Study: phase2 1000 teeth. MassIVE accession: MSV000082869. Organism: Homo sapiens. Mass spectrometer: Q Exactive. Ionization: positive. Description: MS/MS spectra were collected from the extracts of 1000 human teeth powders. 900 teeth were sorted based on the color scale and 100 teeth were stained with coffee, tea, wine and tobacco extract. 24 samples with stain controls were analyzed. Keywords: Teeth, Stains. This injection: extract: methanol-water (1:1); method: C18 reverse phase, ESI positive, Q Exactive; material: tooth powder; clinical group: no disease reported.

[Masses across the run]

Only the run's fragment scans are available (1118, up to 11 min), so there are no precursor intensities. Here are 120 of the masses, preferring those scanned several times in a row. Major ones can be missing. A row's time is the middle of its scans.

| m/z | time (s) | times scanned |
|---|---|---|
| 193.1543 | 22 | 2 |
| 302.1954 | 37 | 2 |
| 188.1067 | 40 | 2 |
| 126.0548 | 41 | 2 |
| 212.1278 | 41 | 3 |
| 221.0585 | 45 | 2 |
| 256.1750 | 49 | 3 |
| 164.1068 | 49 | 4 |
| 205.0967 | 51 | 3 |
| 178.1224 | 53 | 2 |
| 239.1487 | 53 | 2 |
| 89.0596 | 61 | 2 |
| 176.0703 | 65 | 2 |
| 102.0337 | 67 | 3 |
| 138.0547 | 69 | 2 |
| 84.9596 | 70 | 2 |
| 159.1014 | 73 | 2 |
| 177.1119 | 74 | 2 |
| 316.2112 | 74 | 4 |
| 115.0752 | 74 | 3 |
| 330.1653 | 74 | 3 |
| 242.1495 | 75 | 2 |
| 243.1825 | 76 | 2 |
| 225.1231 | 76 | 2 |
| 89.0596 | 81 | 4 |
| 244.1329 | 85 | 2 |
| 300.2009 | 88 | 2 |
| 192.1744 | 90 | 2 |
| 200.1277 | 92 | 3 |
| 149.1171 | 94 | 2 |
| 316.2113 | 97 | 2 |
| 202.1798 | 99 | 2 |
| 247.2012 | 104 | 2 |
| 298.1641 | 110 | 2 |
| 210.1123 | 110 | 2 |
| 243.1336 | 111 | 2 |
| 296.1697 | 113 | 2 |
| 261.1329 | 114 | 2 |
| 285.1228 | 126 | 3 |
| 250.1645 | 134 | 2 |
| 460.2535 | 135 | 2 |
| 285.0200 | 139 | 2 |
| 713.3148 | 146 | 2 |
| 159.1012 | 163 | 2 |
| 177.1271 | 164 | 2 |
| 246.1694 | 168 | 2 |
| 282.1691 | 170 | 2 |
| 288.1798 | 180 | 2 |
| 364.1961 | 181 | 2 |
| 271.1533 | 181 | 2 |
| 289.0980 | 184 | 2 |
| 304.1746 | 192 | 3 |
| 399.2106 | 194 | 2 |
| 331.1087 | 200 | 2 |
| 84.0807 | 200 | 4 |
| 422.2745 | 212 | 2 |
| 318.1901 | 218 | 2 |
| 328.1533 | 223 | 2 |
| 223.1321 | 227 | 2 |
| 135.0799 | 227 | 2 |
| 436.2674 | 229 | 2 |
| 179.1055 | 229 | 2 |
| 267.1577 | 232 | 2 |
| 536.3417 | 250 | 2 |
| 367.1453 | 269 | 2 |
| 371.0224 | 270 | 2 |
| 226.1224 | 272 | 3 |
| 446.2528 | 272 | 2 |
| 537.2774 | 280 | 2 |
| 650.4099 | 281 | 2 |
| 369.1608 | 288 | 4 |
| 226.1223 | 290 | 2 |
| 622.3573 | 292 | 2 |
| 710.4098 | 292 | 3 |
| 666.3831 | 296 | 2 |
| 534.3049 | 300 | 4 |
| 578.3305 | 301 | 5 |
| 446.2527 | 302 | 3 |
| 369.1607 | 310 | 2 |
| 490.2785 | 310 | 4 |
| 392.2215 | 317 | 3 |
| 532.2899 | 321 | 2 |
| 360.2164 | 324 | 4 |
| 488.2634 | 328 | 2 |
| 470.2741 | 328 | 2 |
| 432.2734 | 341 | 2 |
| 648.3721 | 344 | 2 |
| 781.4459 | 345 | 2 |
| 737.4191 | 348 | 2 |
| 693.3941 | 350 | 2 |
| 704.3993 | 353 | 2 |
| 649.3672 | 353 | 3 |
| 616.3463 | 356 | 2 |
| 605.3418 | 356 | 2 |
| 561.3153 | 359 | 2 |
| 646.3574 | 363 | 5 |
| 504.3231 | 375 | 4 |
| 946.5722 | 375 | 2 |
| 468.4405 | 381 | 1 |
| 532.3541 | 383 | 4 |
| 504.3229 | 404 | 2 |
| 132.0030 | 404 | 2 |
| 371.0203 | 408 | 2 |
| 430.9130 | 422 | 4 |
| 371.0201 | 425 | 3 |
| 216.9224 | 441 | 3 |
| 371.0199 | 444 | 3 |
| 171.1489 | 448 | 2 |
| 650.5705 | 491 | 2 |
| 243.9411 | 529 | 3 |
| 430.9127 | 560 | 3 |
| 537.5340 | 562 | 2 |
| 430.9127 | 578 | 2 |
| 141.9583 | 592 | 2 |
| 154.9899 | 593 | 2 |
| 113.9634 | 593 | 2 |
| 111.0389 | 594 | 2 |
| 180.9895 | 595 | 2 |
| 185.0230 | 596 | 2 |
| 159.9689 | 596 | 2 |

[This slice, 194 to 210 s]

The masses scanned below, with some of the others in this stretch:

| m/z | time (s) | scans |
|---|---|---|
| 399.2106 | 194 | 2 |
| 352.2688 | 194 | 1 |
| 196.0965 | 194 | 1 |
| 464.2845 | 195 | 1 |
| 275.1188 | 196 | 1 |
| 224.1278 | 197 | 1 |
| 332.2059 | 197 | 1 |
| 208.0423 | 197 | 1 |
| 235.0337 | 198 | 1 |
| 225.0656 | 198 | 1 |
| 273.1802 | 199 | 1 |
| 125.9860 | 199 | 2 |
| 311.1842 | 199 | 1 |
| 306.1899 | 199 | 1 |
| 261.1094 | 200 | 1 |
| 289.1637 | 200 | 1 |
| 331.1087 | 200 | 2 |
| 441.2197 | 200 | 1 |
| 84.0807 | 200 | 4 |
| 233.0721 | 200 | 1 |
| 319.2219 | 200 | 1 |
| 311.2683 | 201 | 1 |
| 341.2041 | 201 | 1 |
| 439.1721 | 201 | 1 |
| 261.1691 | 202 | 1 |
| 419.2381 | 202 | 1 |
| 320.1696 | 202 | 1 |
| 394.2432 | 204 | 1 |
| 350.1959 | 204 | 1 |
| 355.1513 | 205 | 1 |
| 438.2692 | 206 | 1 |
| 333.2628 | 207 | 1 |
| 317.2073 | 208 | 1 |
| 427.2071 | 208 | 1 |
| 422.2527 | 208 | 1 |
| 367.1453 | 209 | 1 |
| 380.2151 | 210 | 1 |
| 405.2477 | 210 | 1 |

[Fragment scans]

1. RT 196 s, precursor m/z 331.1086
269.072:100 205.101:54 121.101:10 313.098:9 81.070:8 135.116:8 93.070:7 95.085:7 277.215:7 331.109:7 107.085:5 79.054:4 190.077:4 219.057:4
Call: Tentative formulas, best first: C18H20O4P+, score 0.81; C19H20ClO3+, score 0.10. The first would be C18H19O4P as [M+H]+. Assuming C18H20O4P+: assigned product ions: 313.098 C18H18O3P+, 205.101 C16H13+, 135.116 C10H15+, 121.101 C9H13+, 107.085 C8H11+, 95.085 C7H11+, 93.070 C7H9+, 81.070 C6H9+, 79.054 C6H7+.

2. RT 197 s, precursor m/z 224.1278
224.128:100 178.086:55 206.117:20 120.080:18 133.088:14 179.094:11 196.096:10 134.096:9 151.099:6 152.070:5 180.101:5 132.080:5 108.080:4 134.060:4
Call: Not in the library, but it fragments like 2-(N-Ethyl-m-toluidino)ethanol (CCN(CCO)c1cccc(C)c1) offset by +43.9898 = +CO2. (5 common, 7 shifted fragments) Likely C12H17NO3, observed as [M+H]+. The formula is firmer than the structure.
Fragment ions:
- 108.080: C7H10N+ (loss of C5H8O3)
- 120.080: C8H10N+ (loss of C4H8O3)
- 132.080: C9H10N+ (loss of C3H8O3)
- 134.096: C9H12N+ (loss of C3H6O3)
- 151.099: C9H13NO+•
- 152.070: C8H10NO2+ (loss of C4H8O)
- 178.086: C10H12NO2+ (loss of C2H6O)
- 179.094: C10H13NO2+•
- 180.101: C10H14NO2+ (loss of C2H4O)
- 196.096: C10H14NO3+ (loss of C2H4)
- 206.117: C12H16NO2+ (loss of H2O)
- 224.128: C12H18NO3+ (precursor)

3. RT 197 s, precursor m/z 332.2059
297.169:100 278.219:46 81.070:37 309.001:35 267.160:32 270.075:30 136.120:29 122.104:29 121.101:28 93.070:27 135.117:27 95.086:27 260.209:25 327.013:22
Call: C16H30NO6+; most likely C16H26O6 as [M+NH4]+. No structure assigned. This scan alone may not settle the call. Estimated probability 0.91.
Fragment ions:
- 81.070: C6H9+
- 93.070: C7H9+
- 95.086: C7H11+
- 121.101: C9H13+
- 135.117: C10H15+ (loss of C6H15NO6)
- 267.160: C15H23O4+
- 297.169: C16H25O5+ (loss of H2O + NH3)

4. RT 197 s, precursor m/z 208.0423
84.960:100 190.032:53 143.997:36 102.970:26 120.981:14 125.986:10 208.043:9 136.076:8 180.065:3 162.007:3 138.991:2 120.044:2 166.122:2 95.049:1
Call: Reads as inorganic or metal-containing ion. Estimated probability 0.80.

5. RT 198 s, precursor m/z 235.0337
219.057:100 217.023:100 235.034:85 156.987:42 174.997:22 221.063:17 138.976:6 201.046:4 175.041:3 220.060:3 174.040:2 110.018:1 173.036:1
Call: C12H12OPS+; most likely C12H11OPS as [M+H]+. No structure assigned. Estimated probability 0.99. Likely class: Benzene and substituted derivatives.
Ranked candidates for C12H11OPS [M+H]+:
- OP(=S)(c1ccccc1)c1ccccc1, p=0.41
- OP1(S)(c2ccccc2)c2ccccc21 (in silico), p=0.03
- not listed, p=0.56
Fragment ions:
- 156.987: C6H6OPS+ (loss of C6H6)
- 235.034: C12H12OPS+ (precursor)

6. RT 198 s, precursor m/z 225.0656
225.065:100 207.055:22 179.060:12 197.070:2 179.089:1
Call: [M+H]+ of C13H8N2O2, probably phenazine-1-carboxylic acid, O=C(O)c1cccc2nc3ccccc3nc12. Estimated probability 0.90.
Ranked candidates for C13H8N2O2 [M+H]+:
- phenazine-1-carboxylic acid, O=C(O)c1cccc2nc3ccccc3nc12, p=0.90
- not listed, p=0.10
Fragment ions:
- 179.060: C12H7N2+ (loss of CH2O2)
- 197.070: C12H9N2O+ (loss of CO)
- 207.055: C13H7N2O+ (loss of H2O)
- 225.065: C13H9N2O2+ (precursor)

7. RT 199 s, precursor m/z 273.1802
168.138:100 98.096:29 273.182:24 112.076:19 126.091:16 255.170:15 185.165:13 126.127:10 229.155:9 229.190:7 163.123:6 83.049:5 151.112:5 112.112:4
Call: Ion formula C13H25N2O4+; adduct and structure open. Estimated probability 1.00.
Fragment ions:
- 83.049: C5H7O+ (loss of C8H18N2O3)
- 98.096: C6H12N+ (loss of C7H13NO4)
- 112.076: C6H10NO+ (loss of C7H15NO3)
- 112.112: C7H14N+ (loss of C6H11NO4)
- 126.091: C7H12NO+ (loss of C6H13NO3)
- 126.127: C8H16N+ (loss of C5H9NO4)
- 151.112: C10H15O+ (loss of C3H10N2O3)
- 163.123: C10H15N2+
- 168.138: C10H18NO+ (loss of C3H7NO3)
- 185.165: C10H21N2O+ (loss of C3H4O3)
- 229.155: C11H21N2O3+ (loss of C2H4O)
- 229.190: C12H25N2O2+ (loss of CO2)
- 255.170: C13H23N2O3+ (loss of H2O)
- 273.182: C13H25N2O4+ (precursor)

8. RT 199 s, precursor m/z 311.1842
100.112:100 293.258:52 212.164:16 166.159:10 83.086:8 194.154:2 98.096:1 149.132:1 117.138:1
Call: Tentative composition C17H27O5+. This scan alone may not settle the call. Much of the strong signal is not assigned to this ion.

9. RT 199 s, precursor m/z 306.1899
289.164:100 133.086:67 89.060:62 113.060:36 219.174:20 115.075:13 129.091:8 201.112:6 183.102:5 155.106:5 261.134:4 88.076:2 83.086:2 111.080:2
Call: C14H28NO6+; most likely C14H24O6 as [M+NH4]+. No structure assigned. Estimated probability 0.75.
Ranked candidates for C14H24O6 [M+NH4]+:
- O=C1CCCCCCC(=O)OCCOCCOCCO1 (in silico), p=0.09
- 1,4,7,10,13,16-hexaoxacycloicos-18-yne, C1#CCOCCOCCOCCOCCOCCOC1, p=0.05
- CC1(C)C(=O)OCCOCCOCCOC(=O)C1(C)C (in silico), p=0.04
- not listed, p=0.82
Fragment ions:
- 89.060: C4H9O2+
- 113.060: C6H9O2+ (loss of C8H19NO4)
- 115.075: C6H11O2+ (loss of C8H17NO4)
- 129.091: C7H13O2+ (loss of C7H15NO4)
- 133.086: C6H13O3+ (loss of C8H15NO3)
- 155.106: C9H15O2+ (loss of C5H13NO4)
- 201.112: C10H17O4+ (loss of C4H11NO2)
- 289.164: C14H25O6+ (loss of NH3)

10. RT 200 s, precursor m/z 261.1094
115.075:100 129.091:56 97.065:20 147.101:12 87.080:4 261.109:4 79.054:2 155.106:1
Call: Tentative composition C13H18NaO4+. This scan alone may not settle the call. Estimated probability 0.70.
Ranked candidates for C13H18O4 [M+Na]+:
- CCCC(=O)OC1C2CC3C(=O)OC1(C)C3C2, p=0.09
- CCCC(=O)OC1C2OC(=O)C3CC1(C)CC32, p=0.03
- CCCC(=O)OC1C2CC3CC2C(=O)OC31C, p=0.03
- not listed, p=0.85
Fragment ions:
- 87.080: C5H11O+ (loss of C8H7NaO3)
- 97.065: C6H9O+ (loss of C7H9NaO3)
- 115.075: C6H11O2+ (loss of C7H7NaO2)
- 129.091: C7H13O2+ (loss of C6H5NaO2)
- 147.101: C7H15O3+ (loss of C6H3NaO)
- 261.109: C13H18NaO4+ (precursor)

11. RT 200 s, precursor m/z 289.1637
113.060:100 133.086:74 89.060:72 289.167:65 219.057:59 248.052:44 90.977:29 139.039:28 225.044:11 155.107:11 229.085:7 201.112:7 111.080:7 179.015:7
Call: Comes out with scan 9, and together they fit one molecule, C14H24O6, as [M+NH4]+ there and [M+H]+ here. From this scan alone: Small ions: 155.107 C9H15O2+, 133.086 C6H13O3+, 113.060 C6H9O2+, 111.080 C7H11O+, 89.060 C4H9O2+. Tentative formulas, best first: C14H25O6+, score 0.37.

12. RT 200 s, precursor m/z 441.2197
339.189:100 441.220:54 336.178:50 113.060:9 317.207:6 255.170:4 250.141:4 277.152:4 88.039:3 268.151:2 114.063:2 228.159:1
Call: C19H34N2NaO8+; most likely C19H34N2O8 as [M+Na]+. No structure assigned. Estimated probability 0.96.
Fragment ions:
- 113.060: C6H9O2+
- 255.170: C13H23N2O3+ (loss of C6H11NaO5)
- 317.207: C15H29N2O5+ (loss of C4H5NaO3)
- 336.178: C16H27NNaO5+ (loss of C3H7NO3)
- 339.189: C15H28N2NaO5+ (loss of C4H6O3)
- 441.220: C19H34N2NaO8+ (precursor)

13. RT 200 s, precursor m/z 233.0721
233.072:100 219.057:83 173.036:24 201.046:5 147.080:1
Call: Reads as calcium adduct ion (CaC11H15NO2+). Estimated probability 0.71.

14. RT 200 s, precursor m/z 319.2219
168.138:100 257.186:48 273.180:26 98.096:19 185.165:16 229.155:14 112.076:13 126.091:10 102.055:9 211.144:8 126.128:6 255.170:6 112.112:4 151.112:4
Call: C15H31N2O5+; most likely C15H30N2O5 as [M+H]+. No structure assigned. Estimated probability 0.95. Likely class: Carboxylic acids and derivatives.
Fragment ions:
- 98.096: C6H12N+
- 102.055: C4H8NO2+
- 112.076: C6H10NO+
- 126.091: C7H12NO+ (loss of C8H19NO4)
- 126.128: C8H16N+ (loss of C7H15NO5)
- 168.138: C10H18NO+ (loss of C5H13NO4)
- 185.165: C10H21N2O+ (loss of C5H10O4)
- 229.155: C11H21N2O3+ (loss of C4H10O2)
- 255.170: C13H23N2O3+
- 257.186: C13H25N2O3+ (loss of C2H6O2)
- 273.180: C13H25N2O4+ (loss of C2H6O)

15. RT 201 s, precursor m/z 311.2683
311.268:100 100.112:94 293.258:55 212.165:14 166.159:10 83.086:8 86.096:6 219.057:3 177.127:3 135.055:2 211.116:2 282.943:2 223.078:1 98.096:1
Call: [M+H]+ of C18H34N2O2; best candidate, uncertain: 1,8-diazacycloicosane-9,20-dione, O=C1CCCCCCCCCCC(=O)NCCCCCCN1. Estimated probability 0.52.
Ranked candidates for C18H34N2O2 [M+H]+:
- 1,8-diazacycloicosane-9,20-dione, O=C1CCCCCCCCCCC(=O)NCCCCCCN1, p=0.52
- not listed, p=0.48
Fragment ions:
- 83.086: C6H11+
- 86.096: C5H12N+
- 100.112: C6H14N+
- 166.159: C11H20N+ (loss of C7H15NO2)
- 212.165: C12H22NO2+ (loss of C6H13N)
- 293.258: C18H33N2O+ (loss of H2O)
- 311.268: C18H35N2O2+ (precursor)

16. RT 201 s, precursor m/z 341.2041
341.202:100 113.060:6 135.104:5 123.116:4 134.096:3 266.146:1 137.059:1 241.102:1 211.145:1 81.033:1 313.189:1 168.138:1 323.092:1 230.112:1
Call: Appears at about the same time as scan 14, and the two masses fit one molecule, C15H30N2O5, as [M+H]+ there and [M+Na]+ here. Without that clue: Small ions: 168.138 C10H18NO+, 134.096 C9H12N+, 123.116 C9H15+, 113.060 C6H9O2+, 81.033 C5H5O+. Tentative formulas, best first: C15H30N2NaO5+, score 0.08.

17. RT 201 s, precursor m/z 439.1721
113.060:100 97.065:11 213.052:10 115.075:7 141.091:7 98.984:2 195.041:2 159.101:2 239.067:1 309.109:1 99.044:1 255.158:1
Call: Small ions: 141.091 C8H13O2+, 115.075 C6H11O2+, 113.060 C6H9O2+, 97.065 C6H9O+. Tentative formulas, best first: C18H32O10P+, score 0.43; C23H28NaO7+, score 0.42.

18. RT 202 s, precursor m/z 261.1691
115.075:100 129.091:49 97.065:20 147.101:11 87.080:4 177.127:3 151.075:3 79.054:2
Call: C13H25O5+; most likely C13H24O5 as [M+H]+. No structure assigned. Estimated probability 0.99.
Fragment ions:
- 97.065: C6H9O+ (loss of C7H16O4)
- 115.075: C6H11O2+ (loss of C7H14O3)
- 129.091: C7H13O2+ (loss of C6H12O3)
- 147.101: C7H15O3+ (loss of C6H10O2)

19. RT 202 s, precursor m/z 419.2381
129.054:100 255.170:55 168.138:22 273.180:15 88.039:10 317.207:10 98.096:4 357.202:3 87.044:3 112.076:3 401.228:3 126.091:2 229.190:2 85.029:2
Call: Appears at about the same time as scan 12, and together they fit one molecule, C19H34N2O8, as [M+Na]+ there and [M+H]+ here. The ion is then C19H35N2O8+.
Fragment ions:
- 88.039: C3H6NO2+
- 98.096: C6H12N+
- 129.054: C6H9O3+
- 168.138: C10H18NO+
- 255.170: C13H23N2O3+ (loss of C6H12O5)
- 273.180: C13H25N2O4+ (loss of C6H10O4)
- 317.207: C15H29N2O5+ (loss of C4H6O3)

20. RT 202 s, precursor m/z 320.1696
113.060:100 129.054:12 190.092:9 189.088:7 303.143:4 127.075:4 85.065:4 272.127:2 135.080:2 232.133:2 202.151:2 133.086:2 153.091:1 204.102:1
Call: C14H26NO7+; most likely C14H22O7 as [M+NH4]+. No structure assigned. Estimated probability 0.96.
Ranked candidates for C14H22O7 [M+NH4]+:
- C=C(C)C(=O)OCCOCCOCCOC(=O)CC(C)=O (in silico), p=0.15
- C=C(C)C(=O)OCCOCCOCCOC(=O)C(=C)CO (in silico), p=0.03
- not listed, p=0.82
Fragment ions:
- 113.060: C6H9O2+
- 129.054: C6H9O3+ (loss of C8H17NO4)
- 303.143: C14H23O7+ (loss of NH3)

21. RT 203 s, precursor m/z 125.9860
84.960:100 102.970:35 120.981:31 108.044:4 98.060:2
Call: Reads as calcium adduct ion (CaC3H4NO2+). Estimated probability 0.65.

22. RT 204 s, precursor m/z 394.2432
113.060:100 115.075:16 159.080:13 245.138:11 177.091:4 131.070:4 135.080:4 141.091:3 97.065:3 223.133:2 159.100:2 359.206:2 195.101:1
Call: Tentative formulas, best first: C18H36NO8+, score 0.82. The first would be C18H32O8 as [M+NH4]+. Assuming C18H36NO8+: fragment formulas: 245.138 C12H21O5+, 177.091 C11H13O2+, 159.080 C11H11O+, 115.075 C6H11O2+, 113.060 C6H9O2+.

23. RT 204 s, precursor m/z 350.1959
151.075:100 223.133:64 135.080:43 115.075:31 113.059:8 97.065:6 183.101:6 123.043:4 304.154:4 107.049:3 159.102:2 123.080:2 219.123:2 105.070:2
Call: Tentative composition C19H28NO5+. Estimated probability 0.79.
Fragment ions:
- 97.065: C6H9O+
- 113.059: C6H9O2+
- 115.075: C6H11O2+
- 123.043: C7H7O2+
- 135.080: C9H11O+
- 151.075: C9H11O2+ (loss of C10H17NO3)
- 183.101: C10H15O3+ (loss of C9H13NO2)
- 223.133: C13H19O3+ (loss of C6H9NO2)
- 304.154: C17H22NO4+ (loss of C2H6O)

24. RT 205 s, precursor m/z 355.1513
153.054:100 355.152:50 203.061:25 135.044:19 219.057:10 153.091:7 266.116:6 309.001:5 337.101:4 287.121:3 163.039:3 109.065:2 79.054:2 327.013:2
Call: Tentative composition C19H24NaO5+. Another ion of the same compound would help confirm this. Estimated probability 0.78.
Fragment ions:
- 135.044: C8H7O2+
- 153.054: C8H9O3+
- 153.091: C9H13O2+
- 355.152: C19H24NaO5+ (precursor)

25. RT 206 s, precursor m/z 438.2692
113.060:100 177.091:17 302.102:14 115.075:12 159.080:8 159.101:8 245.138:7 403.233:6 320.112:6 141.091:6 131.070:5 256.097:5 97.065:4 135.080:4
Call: Tentative composition C20H40NO9+. Estimated probability 0.69.
Ranked candidates for C20H36O9 [M+NH4]+:
- C=C(C)C(=O)OCCOCCOCCOCCOCCOCCOC(=O)CCC, p=0.13
- COC1CC(OC2C(C)OC(OC3CCC(O)OC3C)CC2OC)OC(C)C1O, p=0.05
- COC1CC(OC2C(O)CC(C)OC2C)OC(C)C1OC1CC(O)C(O)C(C)O1, p=0.04
- not listed, p=0.78
Fragment ions:
- 97.065: C6H9O+
- 113.060: C6H9O2+
- 115.075: C6H11O2+
- 131.070: C6H11O3+
- 135.080: C9H11O+
- 141.091: C8H13O2+
- 159.080: C11H11O+
- 159.101: C8H15O3+
- 177.091: C11H13O2+
- 245.138: C12H21O5+ (loss of C8H19NO4)
- 403.233: C20H35O8+ (loss of H2O + NH3)

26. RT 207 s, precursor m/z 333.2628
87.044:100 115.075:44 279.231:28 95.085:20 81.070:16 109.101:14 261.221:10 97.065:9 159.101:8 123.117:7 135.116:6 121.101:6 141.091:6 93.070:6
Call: C18H37O5+; most likely C18H36O5 as [M+H]+. No structure assigned. Estimated probability 0.91.
Fragment ions:
- 81.070: C6H9+
- 87.044: C4H7O2+
- 93.070: C7H9+
- 95.085: C7H11+
- 97.065: C6H9O+
- 109.101: C8H13+
- 115.075: C6H11O2+
- 121.101: C9H13+
- 123.117: C9H15+
- 135.116: C10H15+
- 141.091: C8H13O2+
- 159.101: C8H15O3+ (loss of C10H22O2)
- 261.221: C18H29O+
- 279.231: C18H31O2+ (loss of 3 H2O)

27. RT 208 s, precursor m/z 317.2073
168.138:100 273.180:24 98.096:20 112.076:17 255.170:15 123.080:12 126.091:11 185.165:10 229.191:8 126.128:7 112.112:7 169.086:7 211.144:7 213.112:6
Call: C15H29N2O5+; most likely C15H28N2O5 as [M+H]+. No structure assigned. Estimated probability 0.73.
Fragment ions:
- 98.096: C6H12N+
- 112.076: C6H10NO+
- 112.112: C7H14N+
- 123.080: C8H11O+ (loss of C7H18N2O4)
- 126.091: C7H12NO+ (loss of C8H17NO4)
- 126.128: C8H16N+ (loss of C7H13NO5)
- 168.138: C10H18NO+ (loss of C5H11NO4)
- 169.086: C9H13O3+ (loss of C6H16N2O2)
- 185.165: C10H21N2O+ (loss of C5H8O4)
- 211.144: C11H19N2O2+ (loss of C4H10O3)
- 213.112: C11H17O4+ (loss of C4H12N2O)
- 229.191: C12H25N2O2+ (loss of C3H4O3)
- 255.170: C13H23N2O3+ (loss of C2H6O2)
- 273.180: C13H25N2O4+ (loss of C2H4O)

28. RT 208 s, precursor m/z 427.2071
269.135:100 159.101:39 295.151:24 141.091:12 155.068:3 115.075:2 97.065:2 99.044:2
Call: Small ions: 159.101 C8H15O3+, 141.091 C8H13O2+. Tentative formulas, best first: C23H32NaO6+, score 0.12.

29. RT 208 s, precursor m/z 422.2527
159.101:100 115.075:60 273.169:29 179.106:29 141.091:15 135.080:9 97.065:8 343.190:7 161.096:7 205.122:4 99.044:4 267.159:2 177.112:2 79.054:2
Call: Ion formula C23H36NO6+; adduct and structure open. Estimated probability 0.96.
Fragment ions:
- 97.065: C6H9O+
- 115.075: C6H11O2+
- 135.080: C9H11O+
- 141.091: C8H13O2+
- 159.101: C8H15O3+
- 161.096: C11H13O+
- 179.106: C11H15O2+
- 273.169: C14H25O5+ (loss of C9H11NO)
- 343.190: C21H27O4+

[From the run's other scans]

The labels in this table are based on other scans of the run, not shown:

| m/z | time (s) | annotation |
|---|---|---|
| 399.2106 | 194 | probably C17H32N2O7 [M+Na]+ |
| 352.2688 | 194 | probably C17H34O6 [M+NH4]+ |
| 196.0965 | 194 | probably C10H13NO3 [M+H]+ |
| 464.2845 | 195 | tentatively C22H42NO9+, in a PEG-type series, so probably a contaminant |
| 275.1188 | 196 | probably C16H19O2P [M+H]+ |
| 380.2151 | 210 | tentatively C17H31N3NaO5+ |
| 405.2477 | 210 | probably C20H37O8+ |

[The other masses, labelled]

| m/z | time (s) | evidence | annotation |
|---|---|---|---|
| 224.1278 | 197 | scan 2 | probably C12H17NO3 [M+H]+ |
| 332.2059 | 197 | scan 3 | probably C16H26O6 [M+NH4]+, in a PEG-type series, so probably a contaminant |
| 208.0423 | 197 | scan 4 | probably an inorganic or metal-containing ion |
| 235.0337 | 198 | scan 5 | probably C12H11OPS [M+H]+ |
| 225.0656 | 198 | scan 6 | likely phenazine-1-carboxylic acid, C13H8N2O2 [M+H]+ |
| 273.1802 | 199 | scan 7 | C13H25N2O4+ |
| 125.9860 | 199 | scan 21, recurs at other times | probably a calcium adduct ion (perhaps background, or a peak's tail) |
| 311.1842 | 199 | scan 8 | tentatively C17H27O5+ (the spectrum may be mixed) |
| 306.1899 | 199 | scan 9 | probably C14H24O6 [M+NH4]+ |
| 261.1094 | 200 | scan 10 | tentatively C13H18NaO4+ |
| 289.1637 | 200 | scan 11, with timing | probably [M+H]+ of the molecule that gives 306.1899 (C14H24O6) |
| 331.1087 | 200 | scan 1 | unassigned |
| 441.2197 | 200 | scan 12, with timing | probably [M+Na]+ of the molecule that gives 419.2381 (C19H34N2O8) |
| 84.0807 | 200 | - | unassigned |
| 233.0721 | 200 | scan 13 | probably a calcium adduct ion |
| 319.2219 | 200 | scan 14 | probably C15H30N2O5 [M+H]+ |
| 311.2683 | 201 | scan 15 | tentatively 1,8-diazacycloicosane-9,20-dione, C18H34N2O2 [M+H]+, usually a lab contaminant |
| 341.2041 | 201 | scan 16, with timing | probably [M+Na]+ of the molecule that gives 319.2219 (C15H30N2O5) |
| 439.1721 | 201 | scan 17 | unassigned |
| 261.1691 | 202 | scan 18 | probably C13H24O5 [M+H]+ |
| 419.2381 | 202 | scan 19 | probably C19H34N2O8 [M+H]+ |
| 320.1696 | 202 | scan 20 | probably C14H22O7 [M+NH4]+ |
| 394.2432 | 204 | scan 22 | unassigned |
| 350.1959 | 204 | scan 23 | tentatively C19H28NO5+ |
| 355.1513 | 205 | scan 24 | tentatively C19H24NaO5+ |
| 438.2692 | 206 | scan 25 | tentatively C20H40NO9+ |
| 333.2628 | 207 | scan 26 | probably C18H36O5 [M+H]+ |
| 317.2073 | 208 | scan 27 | probably C15H28N2O5 [M+H]+ |
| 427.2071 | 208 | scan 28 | unassigned |
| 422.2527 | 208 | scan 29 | C23H36NO6+, in a PEG-type series, so probably a contaminant |
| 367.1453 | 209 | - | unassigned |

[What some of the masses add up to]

- At 199 s, 2 masses probably come from one molecule, C14H24O6: 306.1899 [M+NH4]+ and 289.1637 [M+H]+.
- At 200 s, 2 masses probably come from one molecule, C15H30N2O5: 319.2219 [M+H]+ and 341.2041 [M+Na]+.
- At 202 s, 2 masses probably come from one molecule, C19H34N2O8: 419.2381 [M+H]+ and 441.2197 [M+Na]+.